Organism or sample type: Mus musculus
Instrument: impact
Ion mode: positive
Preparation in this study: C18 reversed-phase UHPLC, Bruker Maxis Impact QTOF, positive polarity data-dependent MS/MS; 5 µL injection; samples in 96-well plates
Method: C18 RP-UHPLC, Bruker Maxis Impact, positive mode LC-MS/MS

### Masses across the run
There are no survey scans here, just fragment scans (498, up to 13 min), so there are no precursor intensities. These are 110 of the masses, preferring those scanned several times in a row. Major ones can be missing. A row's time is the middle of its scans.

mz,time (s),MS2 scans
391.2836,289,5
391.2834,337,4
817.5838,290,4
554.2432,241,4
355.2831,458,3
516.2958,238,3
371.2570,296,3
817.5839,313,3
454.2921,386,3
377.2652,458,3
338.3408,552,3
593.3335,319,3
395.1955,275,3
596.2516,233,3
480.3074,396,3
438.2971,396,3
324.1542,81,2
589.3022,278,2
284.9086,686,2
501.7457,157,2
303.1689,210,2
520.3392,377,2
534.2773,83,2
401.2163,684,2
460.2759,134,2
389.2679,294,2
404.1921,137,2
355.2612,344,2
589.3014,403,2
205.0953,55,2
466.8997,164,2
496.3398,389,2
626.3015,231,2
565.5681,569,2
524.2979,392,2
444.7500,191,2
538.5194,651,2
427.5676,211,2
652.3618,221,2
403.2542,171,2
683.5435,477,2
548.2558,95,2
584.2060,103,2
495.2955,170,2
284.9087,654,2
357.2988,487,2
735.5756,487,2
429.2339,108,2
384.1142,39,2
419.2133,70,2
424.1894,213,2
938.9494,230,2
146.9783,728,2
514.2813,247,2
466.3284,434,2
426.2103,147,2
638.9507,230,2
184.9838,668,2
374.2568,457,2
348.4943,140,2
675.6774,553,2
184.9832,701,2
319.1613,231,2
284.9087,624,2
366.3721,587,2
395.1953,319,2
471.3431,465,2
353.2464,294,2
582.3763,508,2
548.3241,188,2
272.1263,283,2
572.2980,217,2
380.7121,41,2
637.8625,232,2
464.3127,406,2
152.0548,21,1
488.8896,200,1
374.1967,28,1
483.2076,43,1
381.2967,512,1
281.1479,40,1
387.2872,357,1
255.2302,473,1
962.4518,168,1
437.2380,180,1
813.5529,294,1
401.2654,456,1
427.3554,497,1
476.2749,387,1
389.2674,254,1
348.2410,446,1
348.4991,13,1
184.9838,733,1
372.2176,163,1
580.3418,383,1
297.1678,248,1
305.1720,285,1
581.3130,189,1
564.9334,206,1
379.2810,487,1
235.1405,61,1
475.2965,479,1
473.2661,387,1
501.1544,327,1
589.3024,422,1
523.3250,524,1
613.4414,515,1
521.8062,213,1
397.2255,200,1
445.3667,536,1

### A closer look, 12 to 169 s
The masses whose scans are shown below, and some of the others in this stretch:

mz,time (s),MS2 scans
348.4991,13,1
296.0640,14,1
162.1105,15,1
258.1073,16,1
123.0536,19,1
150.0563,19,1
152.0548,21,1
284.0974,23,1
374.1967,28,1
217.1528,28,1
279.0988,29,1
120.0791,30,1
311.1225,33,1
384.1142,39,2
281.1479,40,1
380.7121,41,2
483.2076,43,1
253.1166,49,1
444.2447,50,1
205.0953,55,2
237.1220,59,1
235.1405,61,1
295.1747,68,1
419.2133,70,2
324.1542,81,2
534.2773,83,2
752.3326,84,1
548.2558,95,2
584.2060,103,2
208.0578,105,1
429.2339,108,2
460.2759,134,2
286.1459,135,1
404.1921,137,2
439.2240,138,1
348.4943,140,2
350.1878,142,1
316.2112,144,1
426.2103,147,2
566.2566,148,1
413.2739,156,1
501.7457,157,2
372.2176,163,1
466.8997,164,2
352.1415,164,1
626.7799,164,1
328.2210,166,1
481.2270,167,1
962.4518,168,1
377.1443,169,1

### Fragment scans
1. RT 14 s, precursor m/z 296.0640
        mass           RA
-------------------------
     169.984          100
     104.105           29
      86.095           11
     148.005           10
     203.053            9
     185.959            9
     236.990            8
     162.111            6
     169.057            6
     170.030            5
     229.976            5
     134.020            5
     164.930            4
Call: Ion formula probably C8H20KNO6P+.

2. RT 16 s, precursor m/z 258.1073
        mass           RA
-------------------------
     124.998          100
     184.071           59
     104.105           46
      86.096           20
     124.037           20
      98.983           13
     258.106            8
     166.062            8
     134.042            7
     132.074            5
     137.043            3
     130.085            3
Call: Ion formula probably C8H21NO6P+.

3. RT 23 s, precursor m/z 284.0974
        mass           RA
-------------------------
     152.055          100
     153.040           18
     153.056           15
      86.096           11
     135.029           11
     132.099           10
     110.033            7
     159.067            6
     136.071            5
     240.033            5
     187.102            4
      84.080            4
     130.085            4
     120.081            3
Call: Losses from the precursor: C5H8O4 to 152.055. [M+H]+ of C10H13N5O5; probably Guanosine, Nc1nc2c(ncn2C2OC(CO)C(O)C2O)c(=O)[nH]1 or a near isomer. Likely class: Purine nucleosides.

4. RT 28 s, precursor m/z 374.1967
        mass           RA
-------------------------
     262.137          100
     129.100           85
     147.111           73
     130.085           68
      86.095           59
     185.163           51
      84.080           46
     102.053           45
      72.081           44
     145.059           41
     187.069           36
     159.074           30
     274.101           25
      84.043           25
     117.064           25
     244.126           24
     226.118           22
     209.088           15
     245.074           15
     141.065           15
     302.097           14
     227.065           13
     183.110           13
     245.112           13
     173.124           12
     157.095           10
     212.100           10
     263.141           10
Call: By mass alone: 147.111 C6H15N2O2+, 102.053 C4H8NO2+, 86.095 C5H12N+, 84.080 C5H10N+, 72.081 C4H10N+.

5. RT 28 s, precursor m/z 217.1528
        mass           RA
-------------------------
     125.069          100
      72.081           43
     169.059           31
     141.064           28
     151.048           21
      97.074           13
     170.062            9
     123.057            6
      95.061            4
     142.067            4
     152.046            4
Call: The ion is C10H21N2O3+. This scan alone may not settle the call. Much of the strong signal is not assigned to this ion.

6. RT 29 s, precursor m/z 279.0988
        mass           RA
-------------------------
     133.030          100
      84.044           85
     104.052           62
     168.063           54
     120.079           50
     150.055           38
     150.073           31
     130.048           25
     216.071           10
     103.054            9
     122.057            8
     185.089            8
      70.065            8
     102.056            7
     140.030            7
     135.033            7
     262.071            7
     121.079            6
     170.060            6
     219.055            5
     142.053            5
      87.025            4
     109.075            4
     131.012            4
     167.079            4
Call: Losses from the precursor: C5H7NO3 to 150.055. Likely gamma-Glutamylmethionine, CSCCC(NC(=O)CCC(N)C(=O)O)C(=O)O (C10H18N2O5S, [M+H]+). Likely class: Carboxylic acids and derivatives.
Structure candidates for C10H18N2O5S [M+H]+, most likely first:
- 0.77 gamma-Glutamylmethionine, CSCCC(NC(=O)CCC(N)C(=O)O)C(=O)O
- 0.23 none of these

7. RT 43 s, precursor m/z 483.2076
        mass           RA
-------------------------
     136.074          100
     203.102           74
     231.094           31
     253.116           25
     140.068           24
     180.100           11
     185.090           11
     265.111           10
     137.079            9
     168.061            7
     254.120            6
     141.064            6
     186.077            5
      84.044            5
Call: Ion formula probably C18H35N4O9S+. This ion alone may not settle the call.

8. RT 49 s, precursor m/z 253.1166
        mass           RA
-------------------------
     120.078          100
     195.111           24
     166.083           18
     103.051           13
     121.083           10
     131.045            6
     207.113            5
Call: [M+H]+ of C12H16N2O4; a weak lead is Ser-phe, NC(CO)C(=O)NC(Cc1ccccc1)C(=O)O or something close to it. Likely class: Carboxylic acids and derivatives.

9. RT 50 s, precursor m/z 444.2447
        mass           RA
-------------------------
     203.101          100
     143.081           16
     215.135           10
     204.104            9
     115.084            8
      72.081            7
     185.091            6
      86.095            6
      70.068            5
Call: C19H34N5O7+; most likely C19H33N5O7 as [M+H]+. No structure assigned. This scan alone may not settle the call.
Structure candidates for C19H33N5O7 [M+H]+, most likely first:
- 0.06 CCC(C)C(NC(=O)C(N)CO)C(=O)N1CCCC1C(=O)NC(CCC(N)=O)C(=O)O (in silico)
- 0.04 CC(C)CC(NC(=O)C(N)CO)C(=O)N1CCCC1C(=O)NC(CCC(N)=O)C(=O)O (in silico)
- 0.90 none of these

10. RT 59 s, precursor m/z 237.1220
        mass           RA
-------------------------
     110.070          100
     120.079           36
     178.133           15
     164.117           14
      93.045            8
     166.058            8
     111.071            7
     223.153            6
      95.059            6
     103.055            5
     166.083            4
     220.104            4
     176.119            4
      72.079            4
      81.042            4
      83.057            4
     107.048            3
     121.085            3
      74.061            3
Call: C12H17N2O3+; most likely C12H16N2O3 as [M+H]+. No structure assigned.

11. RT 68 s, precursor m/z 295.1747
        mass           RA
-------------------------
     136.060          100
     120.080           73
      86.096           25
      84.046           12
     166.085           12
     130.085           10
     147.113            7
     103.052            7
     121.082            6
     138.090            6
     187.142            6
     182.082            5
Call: By mass alone: 120.080 C8H10N+, 86.096 C5H12N+.

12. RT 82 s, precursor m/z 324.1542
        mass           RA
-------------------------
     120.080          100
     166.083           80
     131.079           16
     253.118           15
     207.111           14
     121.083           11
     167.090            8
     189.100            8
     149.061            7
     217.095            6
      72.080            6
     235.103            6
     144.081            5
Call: [M+H]+ of C15H21N3O5; probably Ala-Ser-Phe, CC(N)C(=O)NC(CO)C(=O)NC(Cc1ccccc1)C(=O)O or a near isomer. Likely class: Polypeptides.

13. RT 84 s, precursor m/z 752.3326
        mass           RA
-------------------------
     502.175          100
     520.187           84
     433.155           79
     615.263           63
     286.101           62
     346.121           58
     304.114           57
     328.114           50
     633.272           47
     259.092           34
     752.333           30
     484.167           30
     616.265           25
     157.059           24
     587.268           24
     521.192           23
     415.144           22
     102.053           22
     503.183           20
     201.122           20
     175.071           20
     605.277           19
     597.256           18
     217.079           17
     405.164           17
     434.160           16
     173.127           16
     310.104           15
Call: Ion formula probably C29H50N7O16+.

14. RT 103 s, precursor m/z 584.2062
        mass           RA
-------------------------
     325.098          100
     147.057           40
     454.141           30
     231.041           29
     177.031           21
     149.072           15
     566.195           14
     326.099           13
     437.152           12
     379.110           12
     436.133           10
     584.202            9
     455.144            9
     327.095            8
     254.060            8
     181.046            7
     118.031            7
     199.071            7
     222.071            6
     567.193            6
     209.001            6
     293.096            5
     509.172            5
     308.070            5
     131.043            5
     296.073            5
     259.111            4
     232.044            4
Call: Ion formula probably C21H38N5O10S2+.

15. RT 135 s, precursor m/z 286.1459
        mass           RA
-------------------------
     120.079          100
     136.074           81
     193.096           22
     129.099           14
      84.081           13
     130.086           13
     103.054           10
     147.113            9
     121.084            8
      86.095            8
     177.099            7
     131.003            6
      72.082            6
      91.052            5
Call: By mass alone: 130.086 C6H12NO2+, 103.054 C8H7+, 86.095 C5H12N+, 84.081 C5H10N+. Tentative formulas, best first: C14H24NO3S+, score 0.71. If right, neutral C14H23NO3S, [M+H]+.

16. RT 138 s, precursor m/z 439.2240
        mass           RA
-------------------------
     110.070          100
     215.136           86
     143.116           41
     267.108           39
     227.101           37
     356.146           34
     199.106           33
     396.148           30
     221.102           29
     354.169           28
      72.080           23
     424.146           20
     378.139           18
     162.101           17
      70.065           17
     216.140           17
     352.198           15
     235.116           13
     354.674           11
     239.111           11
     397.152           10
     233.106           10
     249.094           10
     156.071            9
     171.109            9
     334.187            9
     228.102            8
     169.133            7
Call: By mass alone: 72.080 C4H10N+, 70.065 C4H8N+.

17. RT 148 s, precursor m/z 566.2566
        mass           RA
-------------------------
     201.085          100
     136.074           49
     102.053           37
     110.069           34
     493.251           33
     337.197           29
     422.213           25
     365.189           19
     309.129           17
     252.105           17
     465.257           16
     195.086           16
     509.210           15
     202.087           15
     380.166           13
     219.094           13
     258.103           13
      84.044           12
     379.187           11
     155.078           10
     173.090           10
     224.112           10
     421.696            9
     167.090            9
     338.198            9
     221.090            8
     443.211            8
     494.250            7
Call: Ion formula probably C24H36N7O9+.

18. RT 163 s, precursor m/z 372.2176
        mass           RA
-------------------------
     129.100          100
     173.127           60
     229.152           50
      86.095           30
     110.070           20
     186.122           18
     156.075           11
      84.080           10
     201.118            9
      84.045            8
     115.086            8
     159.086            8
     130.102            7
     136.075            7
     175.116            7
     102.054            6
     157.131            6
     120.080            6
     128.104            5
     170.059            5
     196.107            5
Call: By mass alone: 115.086 C5H11N2O+, 102.054 C4H8NO2+, 86.095 C5H12N+, 84.080 C5H10N+, 84.045 C4H6NO+.

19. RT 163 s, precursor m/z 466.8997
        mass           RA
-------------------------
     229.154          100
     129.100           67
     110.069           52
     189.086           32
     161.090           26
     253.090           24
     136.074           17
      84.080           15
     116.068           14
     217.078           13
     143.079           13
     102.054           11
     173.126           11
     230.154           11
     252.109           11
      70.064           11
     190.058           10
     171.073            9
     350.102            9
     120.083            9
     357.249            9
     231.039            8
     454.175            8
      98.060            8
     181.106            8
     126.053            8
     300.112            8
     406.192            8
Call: By mass alone: 102.054 C4H8NO2+, 84.080 C5H10N+, 70.064 C4H8N+.

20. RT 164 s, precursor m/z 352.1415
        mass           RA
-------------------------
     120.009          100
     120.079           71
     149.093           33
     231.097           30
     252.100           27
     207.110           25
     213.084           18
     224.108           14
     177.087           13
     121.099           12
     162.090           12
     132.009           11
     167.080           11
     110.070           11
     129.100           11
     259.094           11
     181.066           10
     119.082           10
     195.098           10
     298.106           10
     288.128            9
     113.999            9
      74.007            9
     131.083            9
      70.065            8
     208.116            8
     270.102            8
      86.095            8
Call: C14H26NO7S+; most likely C14H25NO7S as [M+H]+. No structure assigned. This scan alone may not settle the call.

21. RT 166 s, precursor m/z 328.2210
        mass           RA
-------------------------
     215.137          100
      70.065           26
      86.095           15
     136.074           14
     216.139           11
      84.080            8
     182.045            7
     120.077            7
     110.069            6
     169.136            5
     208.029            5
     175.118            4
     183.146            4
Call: C16H30N3O4+; most likely C16H29N3O4 as [M+H]+. No structure assigned.
Structure candidates for C16H29N3O4 [M+H]+, most likely first:
- 0.27 Leu-Pro-Val, CC(C)CC(N)C(=O)N1CCCC1C(=O)NC(C(=O)O)C(C)C
- 0.23 Ile-Pro-Val, CCC(C)C(N)C(=O)N1CCCC1C(=O)NC(C(=O)O)C(C)C
- 0.50 none of these

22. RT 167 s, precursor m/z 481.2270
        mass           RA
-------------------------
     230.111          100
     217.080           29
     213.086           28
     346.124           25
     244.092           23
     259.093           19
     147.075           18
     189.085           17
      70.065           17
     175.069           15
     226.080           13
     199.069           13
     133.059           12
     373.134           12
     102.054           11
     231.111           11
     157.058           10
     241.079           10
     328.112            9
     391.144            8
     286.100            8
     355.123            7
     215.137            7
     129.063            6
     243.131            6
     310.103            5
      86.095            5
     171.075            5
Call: Ion formula probably C22H33N4O8+. This scan alone may not settle the call.

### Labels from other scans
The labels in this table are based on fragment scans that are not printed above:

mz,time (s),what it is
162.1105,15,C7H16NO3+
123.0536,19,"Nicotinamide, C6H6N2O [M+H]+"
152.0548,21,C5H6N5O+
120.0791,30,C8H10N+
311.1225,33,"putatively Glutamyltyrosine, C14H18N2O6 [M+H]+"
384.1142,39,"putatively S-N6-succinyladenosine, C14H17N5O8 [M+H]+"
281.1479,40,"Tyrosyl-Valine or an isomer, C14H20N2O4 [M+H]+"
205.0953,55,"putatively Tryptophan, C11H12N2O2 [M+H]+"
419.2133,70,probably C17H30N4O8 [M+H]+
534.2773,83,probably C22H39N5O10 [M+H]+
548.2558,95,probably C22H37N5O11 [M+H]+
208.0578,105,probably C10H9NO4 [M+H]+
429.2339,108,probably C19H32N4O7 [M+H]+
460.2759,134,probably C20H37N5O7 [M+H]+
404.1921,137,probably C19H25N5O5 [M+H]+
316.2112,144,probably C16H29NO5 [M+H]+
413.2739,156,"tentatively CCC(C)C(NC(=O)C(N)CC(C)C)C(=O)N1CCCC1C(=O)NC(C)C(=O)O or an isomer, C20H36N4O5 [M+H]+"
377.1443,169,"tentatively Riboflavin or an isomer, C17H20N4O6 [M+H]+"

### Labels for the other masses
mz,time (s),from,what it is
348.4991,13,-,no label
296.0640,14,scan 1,tentatively C8H20KNO6P+
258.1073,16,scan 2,tentatively C8H21NO6P+
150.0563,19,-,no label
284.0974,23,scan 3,"likely Guanosine or an isomer, C10H13N5O5 [M+H]+"
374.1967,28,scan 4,no label
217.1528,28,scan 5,probably C10H21N2O3+ (the spectrum may be mixed)
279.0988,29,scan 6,"likely gamma-Glutamylmethionine, C10H18N2O5S [M+H]+"
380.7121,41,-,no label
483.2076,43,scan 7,tentatively C18H35N4O9S+
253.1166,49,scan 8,"tentatively Ser-phe or an isomer, C12H16N2O4 [M+H]+"
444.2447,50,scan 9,probably C19H33N5O7 [M+H]+
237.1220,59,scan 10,probably C12H16N2O3 [M+H]+
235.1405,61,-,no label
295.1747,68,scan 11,no label
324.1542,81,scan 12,"likely Ala-Ser-Phe or an isomer, C15H21N3O5 [M+H]+"
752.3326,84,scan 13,tentatively C29H50N7O16+
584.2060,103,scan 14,tentatively C21H38N5O10S2+
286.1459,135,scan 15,no label
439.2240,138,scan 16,no label
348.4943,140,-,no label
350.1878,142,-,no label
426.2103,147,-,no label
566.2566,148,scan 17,tentatively C24H36N7O9+
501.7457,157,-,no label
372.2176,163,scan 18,no label
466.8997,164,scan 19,no label
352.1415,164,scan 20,probably C14H25NO7S [M+H]+
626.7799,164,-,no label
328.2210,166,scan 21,probably C16H29N3O4 [M+H]+
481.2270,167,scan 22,tentatively C22H33N4O8+
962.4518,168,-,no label